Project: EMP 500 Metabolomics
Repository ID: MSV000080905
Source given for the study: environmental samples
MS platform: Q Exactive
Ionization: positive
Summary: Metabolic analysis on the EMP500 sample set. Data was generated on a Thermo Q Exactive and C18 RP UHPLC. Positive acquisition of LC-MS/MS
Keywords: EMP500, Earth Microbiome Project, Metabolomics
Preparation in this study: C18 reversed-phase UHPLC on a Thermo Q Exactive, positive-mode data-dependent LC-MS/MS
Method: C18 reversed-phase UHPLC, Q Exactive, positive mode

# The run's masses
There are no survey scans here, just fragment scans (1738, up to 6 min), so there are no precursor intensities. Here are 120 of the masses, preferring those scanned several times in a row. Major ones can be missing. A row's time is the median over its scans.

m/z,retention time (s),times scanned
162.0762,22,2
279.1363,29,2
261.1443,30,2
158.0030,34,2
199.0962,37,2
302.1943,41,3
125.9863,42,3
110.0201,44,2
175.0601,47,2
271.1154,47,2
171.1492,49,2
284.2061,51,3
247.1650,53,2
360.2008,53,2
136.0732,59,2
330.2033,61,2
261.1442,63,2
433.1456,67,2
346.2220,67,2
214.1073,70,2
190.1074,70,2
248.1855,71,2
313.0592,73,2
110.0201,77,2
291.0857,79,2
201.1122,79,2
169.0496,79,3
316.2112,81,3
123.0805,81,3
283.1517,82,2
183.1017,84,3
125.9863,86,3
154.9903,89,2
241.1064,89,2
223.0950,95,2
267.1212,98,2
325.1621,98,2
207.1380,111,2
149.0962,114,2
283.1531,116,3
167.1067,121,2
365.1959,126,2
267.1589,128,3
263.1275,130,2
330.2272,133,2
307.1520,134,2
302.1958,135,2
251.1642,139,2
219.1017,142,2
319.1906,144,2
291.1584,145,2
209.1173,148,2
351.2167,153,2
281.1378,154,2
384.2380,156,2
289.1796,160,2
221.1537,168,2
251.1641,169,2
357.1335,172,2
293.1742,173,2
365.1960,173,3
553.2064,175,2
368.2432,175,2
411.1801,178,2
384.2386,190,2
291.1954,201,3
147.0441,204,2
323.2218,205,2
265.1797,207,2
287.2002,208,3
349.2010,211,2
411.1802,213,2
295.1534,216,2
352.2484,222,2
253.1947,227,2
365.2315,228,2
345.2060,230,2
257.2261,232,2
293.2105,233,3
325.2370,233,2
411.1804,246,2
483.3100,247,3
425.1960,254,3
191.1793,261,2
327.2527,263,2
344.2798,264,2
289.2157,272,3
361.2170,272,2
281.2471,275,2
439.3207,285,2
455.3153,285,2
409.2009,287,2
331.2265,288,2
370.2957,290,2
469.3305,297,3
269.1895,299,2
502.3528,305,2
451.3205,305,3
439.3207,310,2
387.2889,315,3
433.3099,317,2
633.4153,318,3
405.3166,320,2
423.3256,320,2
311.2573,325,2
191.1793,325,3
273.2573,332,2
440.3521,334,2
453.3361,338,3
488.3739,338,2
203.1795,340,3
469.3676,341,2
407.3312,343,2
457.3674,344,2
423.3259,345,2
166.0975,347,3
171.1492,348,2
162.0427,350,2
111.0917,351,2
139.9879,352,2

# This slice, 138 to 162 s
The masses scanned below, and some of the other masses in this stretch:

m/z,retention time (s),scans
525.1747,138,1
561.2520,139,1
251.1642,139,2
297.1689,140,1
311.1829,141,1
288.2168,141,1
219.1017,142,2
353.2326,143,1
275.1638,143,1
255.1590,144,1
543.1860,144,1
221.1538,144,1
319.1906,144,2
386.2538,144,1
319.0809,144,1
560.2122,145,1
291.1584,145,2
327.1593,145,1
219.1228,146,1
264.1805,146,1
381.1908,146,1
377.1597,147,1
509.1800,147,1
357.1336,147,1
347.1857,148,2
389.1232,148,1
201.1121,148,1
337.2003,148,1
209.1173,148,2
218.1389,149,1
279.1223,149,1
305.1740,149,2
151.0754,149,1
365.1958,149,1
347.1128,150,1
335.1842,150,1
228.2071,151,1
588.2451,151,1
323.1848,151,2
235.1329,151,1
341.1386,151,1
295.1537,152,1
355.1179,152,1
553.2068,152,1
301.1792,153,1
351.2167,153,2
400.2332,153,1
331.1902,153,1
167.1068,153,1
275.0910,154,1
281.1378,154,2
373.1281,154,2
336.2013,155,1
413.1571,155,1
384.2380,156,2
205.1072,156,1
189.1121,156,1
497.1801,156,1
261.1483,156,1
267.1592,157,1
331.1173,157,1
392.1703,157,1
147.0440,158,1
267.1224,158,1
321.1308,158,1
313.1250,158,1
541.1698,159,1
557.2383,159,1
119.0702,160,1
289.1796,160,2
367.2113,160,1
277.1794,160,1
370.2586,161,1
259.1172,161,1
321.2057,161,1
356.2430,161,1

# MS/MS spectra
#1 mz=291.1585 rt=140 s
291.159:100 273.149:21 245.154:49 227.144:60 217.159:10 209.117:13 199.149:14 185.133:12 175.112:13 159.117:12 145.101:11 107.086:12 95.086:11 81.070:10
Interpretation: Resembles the [M+H-H2O]+ spectrum of artemisinin (CC1CCC2C(C)C(=O)OC3OC4(C)CCC1C32OO4, m/z 265.1434); the precursor differs by +C2H2. That gives C17H23O4+. The formula is firmer than the structure.
Annotated peaks: 291.159 precursor; 273.149 C17H21O3+ loss of H2O; 245.154 C16H21O2+ loss of CH2O2; 227.144 C16H19O+ loss of CH2O2 + H2O; 217.159 C15H21O+ loss of C2H2O3; 199.149 C15H19+ loss of C2H4O4; 185.133 C14H17+; 175.112 C12H15O+; 107.086 C8H11+; 95.086 C7H11+; 81.070 C6H9+

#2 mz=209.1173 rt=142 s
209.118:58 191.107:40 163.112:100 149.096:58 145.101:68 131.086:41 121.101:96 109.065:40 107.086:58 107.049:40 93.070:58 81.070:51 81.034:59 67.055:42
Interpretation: The ion is C12H17O3+. Confidence 1.00.
Annotated peaks: 209.118 precursor; 191.107 C12H15O2+ loss of H2O; 163.112 C11H15O+ loss of CH2O2; 149.096 C10H13O+ loss of C2H4O2; 109.065 C7H9O+; 107.086 C8H11+; 107.049 C7H7O+; 93.070 C7H9+; 81.070 C6H9+; 81.034 C5H5O+; 67.055 C5H7+

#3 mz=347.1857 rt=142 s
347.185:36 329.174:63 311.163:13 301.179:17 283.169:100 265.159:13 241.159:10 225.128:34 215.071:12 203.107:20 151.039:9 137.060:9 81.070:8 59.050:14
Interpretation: The ion is C20H27O5+. Confidence 1.00.
Annotated peaks: 347.185 precursor; 329.174 C20H25O4+ loss of H2O; 311.163 C20H23O3+ loss of 2 H2O; 301.179 C19H25O3+ loss of CH2O2; 283.169 C19H23O2+ loss of CH2O2 + H2O; 265.159 C19H21O+; 241.159 C17H21O+; 225.128 C16H17O+; 215.071 C13H11O3+; 203.107 C13H15O2+; 151.039 C8H7O3+; 137.060 C8H9O2+; 81.070 C6H9+; 59.050 C3H7O+

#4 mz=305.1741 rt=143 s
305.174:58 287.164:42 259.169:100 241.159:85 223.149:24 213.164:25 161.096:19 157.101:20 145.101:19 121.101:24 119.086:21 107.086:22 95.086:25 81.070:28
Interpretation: Level 3: related to the [M+H]+ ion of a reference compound, C=CC1(C)CC(O)C2(CCC3C(C)(C(=O)O)CCCC3(C)C2=O)C1, with -C2H6 (-30.0470 Da). Formula C18H24O4, [M+H]+. The link is tentative.
Annotated peaks: 305.174 precursor; 287.164 C18H23O3+ loss of H2O; 259.169 C17H23O2+ loss of CH2O2; 241.159 C17H21O+ loss of CH2O2 + H2O; 223.149 C17H19+; 213.164 C16H21+ loss of C2H4O4; 157.101 C12H13+; 119.086 C9H11+; 107.086 C8H11+

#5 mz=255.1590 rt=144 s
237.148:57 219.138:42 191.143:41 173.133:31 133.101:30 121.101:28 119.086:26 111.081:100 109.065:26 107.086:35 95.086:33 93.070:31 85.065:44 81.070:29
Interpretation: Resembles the [M+H-H2O]+ spectrum of Dihydroartemisinin (CC1CCC2C(C)C(O)OC3OC4(C)CCC1C32OO4, m/z 267.1591); the precursor differs by -C. That gives C14H23O4+. The scaffold is a hypothesis.
Annotated peaks: 237.148 C14H21O3+ loss of H2O; 219.138 C14H19O2+ loss of 2 H2O; 191.143 C13H19O+ loss of CH2O2 + H2O; 119.086 C9H11+; 111.081 C7H11O+; 109.065 C7H9O+; 107.086 C8H11+; 95.086 C7H11+; 93.070 C7H9+; 85.065 C5H9O+; 81.070 C6H9+

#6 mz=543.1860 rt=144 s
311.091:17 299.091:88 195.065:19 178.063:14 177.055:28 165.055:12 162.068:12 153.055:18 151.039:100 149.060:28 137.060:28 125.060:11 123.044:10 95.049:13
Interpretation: Best ion formula, uncertain: C28H31O11+. Confidence 0.61.
Annotated peaks: 311.091 C18H15O5+; 299.091 C17H15O5+; 195.065 C10H11O4+; 178.063 C10H10O3+•; 177.055 C10H9O3+; 165.055 C9H9O3+; 162.068 C10H10O2+•; 153.055 C8H9O3+; 151.039 C8H7O3+; 149.060 C9H9O2+; 137.060 C8H9O2+; 125.060 C7H9O2+; 123.044 C7H7O2+; 95.049 C6H7O+

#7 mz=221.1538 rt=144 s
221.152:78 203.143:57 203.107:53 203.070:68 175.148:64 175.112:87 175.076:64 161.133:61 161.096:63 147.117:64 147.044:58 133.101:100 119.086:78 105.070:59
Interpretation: The ion is C14H21O2+. Confidence 1.00.
Annotated peaks: 221.152 precursor; 203.143 C14H19O+ loss of H2O; 175.148 C13H19+ loss of CH2O2; 175.112 C12H15O+ loss of C2H6O; 161.133 C12H17+ loss of C2H4O2; 161.096 C11H13O+ loss of C3H8O; 119.086 C9H11+; 105.070 C8H9+

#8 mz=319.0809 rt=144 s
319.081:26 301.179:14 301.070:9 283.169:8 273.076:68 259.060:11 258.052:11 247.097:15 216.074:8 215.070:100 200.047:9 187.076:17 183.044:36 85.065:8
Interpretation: C16H15O7+; most likely C16H14O7 as [M+H]+. No structure assigned. Confidence 0.96.
Ranked candidates for C16H14O7 [M+H]+: COc1cc(C=O)cc(-c2cc(C(=O)O)cc(OC)c2O)c1O (in silico): 11%; other: 89%
Annotated peaks: 319.081 precursor; 301.070 C16H13O6+ loss of H2O; 273.076 C15H13O5+ loss of CH2O2; 259.060 C14H11O5+ loss of C2H4O2; 258.052 C14H10O5+•; 247.097 C14H15O4+ loss of C2O3; 215.070 C13H11O3+; 187.076 C12H11O2+; 183.044 C12H7O2+; 85.065 C5H9O+

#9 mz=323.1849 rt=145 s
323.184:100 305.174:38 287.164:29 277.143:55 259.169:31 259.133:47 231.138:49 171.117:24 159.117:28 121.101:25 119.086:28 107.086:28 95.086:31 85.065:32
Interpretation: The ion is C18H27O5+. Confidence 0.95.
Annotated peaks: 323.184 precursor; 305.174 C18H25O4+ loss of H2O; 287.164 C18H23O3+ loss of 2 H2O; 277.143 C16H21O4+ loss of C2H6O; 259.169 C17H23O2+ loss of CH2O2 + H2O; 259.133 C16H19O3+; 231.138 C15H19O2+ loss of C3H8O3; 171.117 C13H15+; 119.086 C9H11+; 107.086 C8H11+; 95.086 C7H11+; 85.065 C5H9O+

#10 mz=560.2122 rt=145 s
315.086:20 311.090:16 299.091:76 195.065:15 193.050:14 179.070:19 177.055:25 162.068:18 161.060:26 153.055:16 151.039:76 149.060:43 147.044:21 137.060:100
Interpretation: Best ion formula, uncertain: C28H34NO11+. Confidence 0.86.
Annotated peaks: 315.086 C17H15O6+; 311.090 C18H15O5+; 299.091 C17H15O5+; 195.065 C10H11O4+; 193.050 C10H9O4+; 179.070 C10H11O3+; 177.055 C10H9O3+; 162.068 C10H10O2+•; 161.060 C10H9O2+; 153.055 C8H9O3+; 151.039 C8H7O3+; 149.060 C9H9O2+; 147.044 C9H7O2+; 137.060 C8H9O2+

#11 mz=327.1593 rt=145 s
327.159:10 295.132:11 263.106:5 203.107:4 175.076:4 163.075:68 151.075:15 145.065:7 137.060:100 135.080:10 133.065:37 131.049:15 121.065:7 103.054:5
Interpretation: The ion is C20H23O4+. Confidence 1.00.
Annotated peaks: 327.159 precursor; 295.132 C19H19O3+ loss of CH4O; 263.106 C18H15O2+; 203.107 C13H15O2+; 175.076 C11H11O2+; 163.075 C10H11O2+; 151.075 C9H11O2+; 145.065 C10H9O+; 137.060 C8H9O2+; 135.080 C9H11O+; 133.065 C9H9O+; 131.049 C9H7O+; 121.065 C8H9O+; 103.054 C8H7+

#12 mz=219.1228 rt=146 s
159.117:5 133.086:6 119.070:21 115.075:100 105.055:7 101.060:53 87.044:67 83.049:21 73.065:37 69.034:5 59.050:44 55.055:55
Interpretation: C10H19O5+; most likely C10H18O5 as [M+H]+. No structure assigned. Confidence 0.98.
Ranked candidates for C10H18O5 [M+H]+: 3-(3-hydroxypentanoyloxy)pentanoic acid, CCC(O)CC(=O)OC(CC)CC(=O)O: 8%; methyl 3-(3-hydroxybutanoyloxy)pentanoate, CCC(CC(=O)OC)OC(=O)CC(C)O: 7%; 3-(3-hydroxyhexanoyloxy)butanoic acid, CCCC(O)CC(=O)OC(C)CC(=O)O: 6%; other: 79%
Annotated peaks: 119.070 C5H11O3+; 115.075 C6H11O2+; 105.055 C4H9O3+; 101.060 C5H9O2+; 87.044 C4H7O2+; 83.049 C5H7O+; 73.065 C4H9O+; 69.034 C4H5O+; 59.050 C3H7O+; 55.055 C4H7+

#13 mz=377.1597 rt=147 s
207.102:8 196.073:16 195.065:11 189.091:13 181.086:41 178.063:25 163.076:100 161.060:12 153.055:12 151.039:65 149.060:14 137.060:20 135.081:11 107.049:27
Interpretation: The ion is C20H25O7+. Confidence 1.00.
Annotated peaks: 207.102 C12H15O3+; 196.073 C10H12O4+•; 195.065 C10H11O4+; 189.091 C12H13O2+; 181.086 C10H13O3+; 178.063 C10H10O3+•; 163.076 C10H11O2+; 161.060 C10H9O2+; 153.055 C8H9O3+; 151.039 C8H7O3+; 149.060 C9H9O2+; 137.060 C8H9O2+; 135.081 C9H11O+; 107.049 C7H7O+

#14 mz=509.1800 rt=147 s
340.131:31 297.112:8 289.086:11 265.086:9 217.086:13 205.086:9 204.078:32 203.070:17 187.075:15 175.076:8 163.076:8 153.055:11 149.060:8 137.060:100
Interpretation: Likely calcium adduct ion: CaC16H39NO12S+. Confidence 0.60.

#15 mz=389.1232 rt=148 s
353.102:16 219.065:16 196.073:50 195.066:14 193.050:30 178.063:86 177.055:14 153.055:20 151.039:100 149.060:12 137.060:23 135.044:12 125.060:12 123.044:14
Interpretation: C20H21O8+; most likely C20H20O8 as [M+H]+. No structure assigned. Confidence 0.82.
Ranked candidates for C20H20O8 [M+H]+: COc1cc(C2Oc3cc(C=CC=O)cc(OC)c3OC2CO)cc(O)c1O: 27%; other: 73%
Annotated peaks: 353.102 C20H17O6+ loss of 2 H2O; 219.065 C12H11O4+; 196.073 C10H12O4+•; 195.066 C10H11O4+; 193.050 C10H9O4+; 178.063 C10H10O3+•; 177.055 C10H9O3+; 153.055 C8H9O3+; 151.039 C8H7O3+; 149.060 C9H9O2+; 137.060 C8H9O2+; 135.044 C8H7O2+; 125.060 C7H9O2+; 123.044 C7H7O2+

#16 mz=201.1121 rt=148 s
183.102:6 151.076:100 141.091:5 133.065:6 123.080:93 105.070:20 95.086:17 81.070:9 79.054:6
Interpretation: The ion is C10H17O4+. Confidence 1.00.
Annotated peaks: 183.102 C10H15O3+ loss of H2O; 151.076 C9H11O2+; 141.091 C8H13O2+ loss of C2H4O2; 133.065 C9H9O+; 123.080 C8H11O+ loss of C2H6O3; 105.070 C8H9+; 95.086 C7H11+; 81.070 C6H9+; 79.054 C6H7+

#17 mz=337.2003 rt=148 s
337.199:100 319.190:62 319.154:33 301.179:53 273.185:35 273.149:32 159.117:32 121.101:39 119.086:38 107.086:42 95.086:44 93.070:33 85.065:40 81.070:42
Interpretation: C19H29O5+; most likely C19H28O5 as [M+H]+. No structure assigned. Confidence 0.84.
Annotated peaks: 337.199 precursor; 319.190 C19H27O4+ loss of H2O; 301.179 C19H25O3+ loss of 2 H2O; 273.185 C18H25O2+ loss of CH2O2 + H2O; 273.149 C17H21O3+; 119.086 C9H11+; 107.086 C8H11+; 95.086 C7H11+; 93.070 C7H9+; 85.065 C5H9O+; 81.070 C6H9+

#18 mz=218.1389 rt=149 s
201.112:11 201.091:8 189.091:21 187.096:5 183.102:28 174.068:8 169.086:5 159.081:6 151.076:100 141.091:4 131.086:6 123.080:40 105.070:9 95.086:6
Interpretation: C10H20NO4+; most likely C10H16O4 as [M+NH4]+. No structure assigned. Confidence 0.98.
Ranked candidates for C10H16O4 [M+NH4]+: methyl 5-(5-oxooxolan-2-yl)pentanoate, COC(=O)CCCCC1CCC(=O)O1: 10%; other: 90%
Annotated peaks: 201.112 C10H17O4+ loss of NH3; 187.096 C9H15O4+ loss of CH5N; 183.102 C10H15O3+ loss of H2O + NH3; 169.086 C9H13O3+; 151.076 C9H11O2+; 141.091 C8H13O2+ loss of C2H7NO2; 123.080 C8H11O+; 105.070 C8H9+; 95.086 C7H11+

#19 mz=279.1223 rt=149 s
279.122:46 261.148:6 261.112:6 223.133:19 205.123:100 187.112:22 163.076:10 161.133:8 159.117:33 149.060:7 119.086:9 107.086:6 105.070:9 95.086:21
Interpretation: C15H19O5+; most likely C15H18O5 as [M+H]+. No structure assigned. Confidence 0.84.
Annotated peaks: 279.122 precursor; 261.112 C15H17O4+ loss of H2O; 223.133 C13H19O3+ loss of C2O2; 205.123 C13H17O2+ loss of C2H2O3; 187.112 C13H15O+ loss of C2H4O4; 163.076 C10H11O2+; 161.133 C12H17+; 149.060 C9H9O2+; 119.086 C9H11+; 107.086 C8H11+; 105.070 C8H9+; 95.086 C7H11+

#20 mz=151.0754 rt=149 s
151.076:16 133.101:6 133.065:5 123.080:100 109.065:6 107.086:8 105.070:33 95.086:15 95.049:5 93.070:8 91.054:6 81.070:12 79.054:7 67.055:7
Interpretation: The ion is C9H11O2+. Confidence 1.00.
Annotated peaks: 151.076 precursor; 133.065 C9H9O+ loss of H2O; 123.080 C8H11O+ loss of CO; 109.065 C7H9O+ loss of C2H2O; 107.086 C8H11+ loss of CO2; 105.070 C8H9+ loss of CH2O2; 95.086 C7H11+ loss of C2O2; 95.049 C6H7O+ loss of C3H4O; 93.070 C7H9+ loss of C2H2O2; 91.054 C7H7+ loss of C2H4O2; 81.070 C6H9+ loss of C3H2O2; 79.054 C6H7+ loss of C3H4O2; 67.055 C5H7+ loss of C4H4O2

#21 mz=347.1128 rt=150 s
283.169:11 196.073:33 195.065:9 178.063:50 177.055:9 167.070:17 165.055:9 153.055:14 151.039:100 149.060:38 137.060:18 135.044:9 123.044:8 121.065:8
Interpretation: C18H19O7+; most likely C18H18O7 as [M+H]+. No structure assigned. Confidence 0.92.
Ranked candidates for C18H18O7 [M+H]+: COc1cc(C(=O)C(CO)Oc2ccc(C=O)cc2OC)ccc1O (in silico): 16%; other: 84%
Annotated peaks: 196.073 C10H12O4+•; 195.065 C10H11O4+; 178.063 C10H10O3+•; 177.055 C10H9O3+; 167.070 C9H11O3+; 165.055 C9H9O3+; 153.055 C8H9O3+; 151.039 C8H7O3+; 149.060 C9H9O2+; 137.060 C8H9O2+; 135.044 C8H7O2+; 123.044 C7H7O2+; 121.065 C8H9O+

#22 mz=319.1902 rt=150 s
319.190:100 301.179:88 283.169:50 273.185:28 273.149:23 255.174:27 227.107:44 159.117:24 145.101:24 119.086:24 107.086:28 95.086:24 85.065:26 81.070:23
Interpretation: Appears at about the same time as scan 17, and the two masses fit one molecule, C19H28O5, as [M+H]+ there and [M+H-H2O]+ here. So this ion is probably C19H27O4+.
Annotated peaks: 319.190 precursor; 301.179 C19H25O3+ loss of H2O; 283.169 C19H23O2+ loss of 2 H2O; 273.185 C18H25O2+ loss of CH2O2; 273.149 C17H21O3+ loss of C2H6O; 255.174 C18H23O+ loss of CH2O2 + H2O; 119.086 C9H11+; 107.086 C8H11+; 95.086 C7H11+; 85.065 C5H9O+; 81.070 C6H9+

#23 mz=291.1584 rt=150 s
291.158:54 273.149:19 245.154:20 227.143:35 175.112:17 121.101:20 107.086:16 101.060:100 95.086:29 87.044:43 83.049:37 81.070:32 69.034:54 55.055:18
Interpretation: The ion is C17H23O4+. Confidence 0.99.
Annotated peaks: 291.158 precursor; 273.149 C17H21O3+ loss of H2O; 245.154 C16H21O2+ loss of CH2O2; 227.143 C16H19O+ loss of CH2O2 + H2O; 175.112 C12H15O+; 107.086 C8H11+; 101.060 C5H9O2+; 95.086 C7H11+; 87.044 C4H7O2+; 83.049 C5H7O+; 81.070 C6H9+; 69.034 C4H5O+; 55.055 C4H7+

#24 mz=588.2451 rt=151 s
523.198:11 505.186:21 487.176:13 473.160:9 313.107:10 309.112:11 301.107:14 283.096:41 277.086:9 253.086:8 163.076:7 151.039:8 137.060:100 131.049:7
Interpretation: Tentative formulas, best first: C30H38NO11+ 0.33. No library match.

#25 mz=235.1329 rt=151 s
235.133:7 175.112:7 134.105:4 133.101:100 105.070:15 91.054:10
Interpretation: Best ion formula, uncertain: C14H19O3+. The call may need more than this one scan. Confidence 0.83.
Annotated peaks: 235.133 precursor; 175.112 C12H15O+ loss of C2H4O2; 105.070 C8H9+; 91.054 C7H7+

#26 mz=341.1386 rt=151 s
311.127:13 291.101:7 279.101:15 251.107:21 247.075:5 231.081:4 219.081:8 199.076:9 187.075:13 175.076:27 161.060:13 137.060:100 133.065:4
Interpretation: The ion is C20H21O5+. Confidence 1.00.
Annotated peaks: 311.127 C19H19O4+ loss of CH2O; 291.101 C19H15O3+; 279.101 C18H15O3+ loss of C2H6O2; 251.107 C17H15O2+ loss of C3H6O3; 247.075 C17H11O2+; 231.081 C17H11O+; 219.081 C16H11O+; 199.076 C13H11O2+; 187.075 C12H11O2+; 175.076 C11H11O2+; 161.060 C10H9O2+; 137.060 C8H9O2+; 133.065 C9H9O+

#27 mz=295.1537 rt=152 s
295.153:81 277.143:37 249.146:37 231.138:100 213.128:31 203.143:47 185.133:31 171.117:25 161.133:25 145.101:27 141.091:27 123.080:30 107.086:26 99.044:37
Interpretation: C16H23O5+; most likely C16H22O5 as [M+H]+. No structure assigned. Confidence 0.91.
Annotated peaks: 295.153 precursor; 277.143 C16H21O4+ loss of H2O; 231.138 C15H19O2+ loss of CH2O2 + H2O; 213.128 C15H17O+; 203.143 C14H19O+ loss of C2H4O4; 185.133 C14H17+; 171.117 C13H15+; 161.133 C12H17+; 141.091 C8H13O2+; 123.080 C8H11O+; 107.086 C8H11+; 99.044 C5H7O2+

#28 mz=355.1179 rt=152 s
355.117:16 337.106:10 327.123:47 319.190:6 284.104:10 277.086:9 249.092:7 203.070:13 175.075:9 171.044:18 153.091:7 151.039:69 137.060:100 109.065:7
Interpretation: The ion is C20H19O6+. Confidence 1.00.
Annotated peaks: 355.117 precursor; 337.106 C20H17O5+ loss of H2O; 327.123 C19H19O5+ loss of CO; 277.086 C18H13O3+ loss of C2H6O3; 249.092 C17H13O2+; 203.070 C12H11O3+; 175.075 C11H11O2+; 171.044 C11H7O2+; 153.091 C9H13O2+; 151.039 C8H7O3+; 137.060 C8H9O2+; 109.065 C7H9O+

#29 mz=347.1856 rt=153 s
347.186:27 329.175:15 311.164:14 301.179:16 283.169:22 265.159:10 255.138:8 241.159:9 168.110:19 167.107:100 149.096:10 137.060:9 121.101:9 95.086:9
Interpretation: The ion is C20H27O5+. Confidence 0.99.
Annotated peaks: 347.186 precursor; 329.175 C20H25O4+ loss of H2O; 311.164 C20H23O3+ loss of 2 H2O; 301.179 C19H25O3+ loss of CH2O2; 283.169 C19H23O2+ loss of CH2O2 + H2O; 265.159 C19H21O+; 255.138 C17H19O2+ loss of C3H8O3; 241.159 C17H21O+; 167.107 C10H15O2+; 149.096 C10H13O+; 137.060 C8H9O2+; 95.086 C7H11+

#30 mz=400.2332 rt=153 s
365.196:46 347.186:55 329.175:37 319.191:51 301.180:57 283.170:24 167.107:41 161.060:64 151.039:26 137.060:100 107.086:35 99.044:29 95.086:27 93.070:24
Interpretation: C20H34NO7+; most likely C20H30O7 as [M+NH4]+. No structure assigned. Confidence 0.98.
Annotated peaks: 365.196 C20H29O6+ loss of H2O + NH3; 347.186 C20H27O5+ loss of 2 H2O + NH3; 329.175 C20H25O4+; 319.191 C19H27O4+; 301.180 C19H25O3+; 283.170 C19H23O2+; 167.107 C10H15O2+; 161.060 C10H9O2+; 151.039 C8H7O3+; 137.060 C8H9O2+; 107.086 C8H11+; 99.044 C5H7O2+; 95.086 C7H11+; 93.070 C7H9+

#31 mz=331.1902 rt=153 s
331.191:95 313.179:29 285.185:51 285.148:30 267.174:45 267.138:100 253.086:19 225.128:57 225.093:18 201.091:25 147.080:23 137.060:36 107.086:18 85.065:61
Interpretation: The ion is C20H27O4+. Confidence 0.98.
Annotated peaks: 331.191 precursor; 313.179 C20H25O3+ loss of H2O; 285.185 C19H25O2+ loss of CH2O2; 285.148 C18H21O3+ loss of C2H6O; 267.174 C19H23O+ loss of CH2O2 + H2O; 267.138 C18H19O2+; 225.128 C16H17O+; 201.091 C13H13O2+; 147.080 C10H11O+; 137.060 C8H9O2+; 107.086 C8H11+; 85.065 C5H9O+

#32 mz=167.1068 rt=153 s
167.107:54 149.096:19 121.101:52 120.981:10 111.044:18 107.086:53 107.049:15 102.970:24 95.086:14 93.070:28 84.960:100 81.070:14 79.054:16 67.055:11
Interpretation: The ion is C10H15O2+. Confidence 1.00.
Annotated peaks: 167.107 precursor; 149.096 C10H13O+ loss of H2O; 111.044 C6H7O2+ loss of C4H8; 107.086 C8H11+ loss of C2H4O2; 107.049 C7H7O+ loss of C3H8O; 95.086 C7H11+ loss of C3H4O2; 93.070 C7H9+ loss of C3H6O2; 81.070 C6H9+ loss of C4H6O2; 79.054 C6H7+ loss of C4H8O2; 67.055 C5H7+

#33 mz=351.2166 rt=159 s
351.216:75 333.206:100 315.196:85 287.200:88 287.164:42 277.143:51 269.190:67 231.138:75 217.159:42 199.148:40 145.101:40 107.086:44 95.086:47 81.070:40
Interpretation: C20H31O5+; most likely C20H30O5 as [M+H]+. No structure assigned. Confidence 0.92.
Annotated peaks: 351.216 precursor; 333.206 C20H29O4+ loss of H2O; 315.196 C20H27O3+ loss of 2 H2O; 287.200 C19H27O2+ loss of CH2O2 + H2O; 287.164 C18H23O3+; 277.143 C16H21O4+ loss of C4H10O; 269.190 C19H25O+; 231.138 C15H19O2+; 217.159 C15H21O+; 199.148 C15H19+; 107.086 C8H11+; 95.086 C7H11+; 81.070 C6H9+

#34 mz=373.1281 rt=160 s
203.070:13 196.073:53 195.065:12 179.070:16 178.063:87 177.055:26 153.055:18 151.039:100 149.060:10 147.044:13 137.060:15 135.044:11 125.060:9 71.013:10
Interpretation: C20H21O7+; most likely C20H20O7 as [M+H]+. No structure assigned. Confidence 0.90.
Ranked candidates for C20H20O7 [M+H]+: COc1cc(C(=O)C(CO)Oc2ccc(C=CC=O)cc2OC)ccc1O (in silico): 18%; other: 82%
Annotated peaks: 203.070 C12H11O3+; 196.073 C10H12O4+•; 195.065 C10H11O4+; 179.070 C10H11O3+; 178.063 C10H10O3+•; 177.055 C10H9O3+; 153.055 C8H9O3+; 151.039 C8H7O3+; 149.060 C9H9O2+; 147.044 C9H7O2+; 137.060 C8H9O2+; 135.044 C8H7O2+; 125.060 C7H9O2+; 71.013 C3H3O2+

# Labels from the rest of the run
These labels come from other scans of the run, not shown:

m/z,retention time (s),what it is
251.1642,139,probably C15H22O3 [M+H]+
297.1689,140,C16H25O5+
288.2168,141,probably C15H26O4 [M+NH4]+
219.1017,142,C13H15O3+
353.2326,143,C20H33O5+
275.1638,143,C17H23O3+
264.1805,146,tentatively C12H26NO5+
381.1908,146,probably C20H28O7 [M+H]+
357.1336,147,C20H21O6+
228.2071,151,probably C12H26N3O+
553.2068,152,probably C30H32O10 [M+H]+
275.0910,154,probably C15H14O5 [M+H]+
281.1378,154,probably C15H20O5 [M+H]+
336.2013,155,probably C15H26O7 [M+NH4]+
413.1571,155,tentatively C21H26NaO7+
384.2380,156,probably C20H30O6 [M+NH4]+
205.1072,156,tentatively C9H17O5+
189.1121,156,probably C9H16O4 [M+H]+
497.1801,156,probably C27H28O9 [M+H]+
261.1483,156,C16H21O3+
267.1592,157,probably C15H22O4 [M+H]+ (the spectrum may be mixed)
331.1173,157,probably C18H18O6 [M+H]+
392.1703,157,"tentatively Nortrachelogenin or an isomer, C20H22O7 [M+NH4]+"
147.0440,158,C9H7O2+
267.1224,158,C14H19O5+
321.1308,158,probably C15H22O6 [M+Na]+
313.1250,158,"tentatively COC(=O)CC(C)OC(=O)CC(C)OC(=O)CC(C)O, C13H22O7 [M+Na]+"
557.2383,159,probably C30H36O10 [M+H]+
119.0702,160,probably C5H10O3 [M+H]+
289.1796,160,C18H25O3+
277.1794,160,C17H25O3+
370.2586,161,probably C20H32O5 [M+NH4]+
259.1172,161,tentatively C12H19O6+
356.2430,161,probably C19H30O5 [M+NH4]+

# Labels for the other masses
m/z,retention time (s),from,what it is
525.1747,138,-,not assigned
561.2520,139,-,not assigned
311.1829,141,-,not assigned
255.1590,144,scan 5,C14H23O4+
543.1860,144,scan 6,tentatively C28H31O11+
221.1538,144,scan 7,C14H21O2+
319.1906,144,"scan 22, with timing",probably [M+H-H2O]+ of the molecule that gives 337.2003 (C19H28O5)
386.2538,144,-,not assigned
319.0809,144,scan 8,probably C16H14O7 [M+H]+
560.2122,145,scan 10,tentatively C28H34NO11+
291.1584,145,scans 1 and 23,C17H23O4+
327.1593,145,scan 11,C20H23O4+
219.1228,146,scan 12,probably C10H18O5 [M+H]+
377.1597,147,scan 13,C20H25O7+
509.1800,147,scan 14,probably a calcium adduct ion
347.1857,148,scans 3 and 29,C20H27O5+
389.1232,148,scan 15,probably C20H20O8 [M+H]+
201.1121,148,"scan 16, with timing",probably [M+H]+ of the molecule that gives 218.1389 (C10H16O4)
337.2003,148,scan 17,probably C19H28O5 [M+H]+
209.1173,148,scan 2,C12H17O3+
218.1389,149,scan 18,probably C10H16O4 [M+NH4]+
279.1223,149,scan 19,probably C15H18O5 [M+H]+
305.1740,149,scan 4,probably C18H24O4 [M+H]+
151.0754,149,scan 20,C9H11O2+
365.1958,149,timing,probably [M+H-H2O]+ of the molecule that gives 400.2332 (C20H30O7)
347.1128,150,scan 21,probably C18H18O7 [M+H]+
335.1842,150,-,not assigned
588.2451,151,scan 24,not assigned
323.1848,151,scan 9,C18H27O5+
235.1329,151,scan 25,tentatively C14H19O3+
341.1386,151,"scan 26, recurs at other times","C20H21O5+ (perhaps background, or a peak's tail)"
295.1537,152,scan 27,probably C16H22O5 [M+H]+
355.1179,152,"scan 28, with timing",probably [M+H-H2O]+ of the molecule that gives 373.1281 (C20H20O7)
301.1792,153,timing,probably [M+H-2H2O]+ of the molecule that gives 337.2003 (C19H28O5)
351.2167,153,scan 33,probably C20H30O5 [M+H]+
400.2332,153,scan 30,probably C20H30O7 [M+NH4]+
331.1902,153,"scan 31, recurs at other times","C20H27O4+ (perhaps background, or a peak's tail)"
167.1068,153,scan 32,C10H15O2+
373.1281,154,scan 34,probably C20H20O7 [M+H]+
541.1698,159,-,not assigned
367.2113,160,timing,probably [M+H]+ of the molecule that gives 384.2380 (C20H30O6)
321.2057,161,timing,probably [M+H-H2O]+ of the molecule that gives 356.2430 (C19H30O5)

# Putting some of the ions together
- At 148 s, 3 masses probably come from one molecule, C19H28O5: 337.2003 [M+H]+, 319.1906 [M+H-H2O]+ and 301.1792 [M+H-2H2O]+.
- At 149 s, 2 masses probably come from one molecule, C10H16O4: 218.1389 [M+NH4]+ and 201.1121 [M+H]+.
- At 153 s, 2 masses probably come from one molecule, C20H30O7: 400.2332 [M+NH4]+ and 365.1958 [M+H-H2O]+.
- At 154 s, 2 masses probably come from one molecule, C20H20O7: 373.1281 [M+H]+ and 355.1179 [M+H-H2O]+.
- At 156 s, 2 masses probably come from one molecule, C20H30O6: 384.2380 [M+NH4]+ and 367.2113 [M+H]+.
- At 161 s, 2 masses probably come from one molecule, C19H30O5: 356.2430 [M+NH4]+ and 321.2057 [M+H-H2O]+.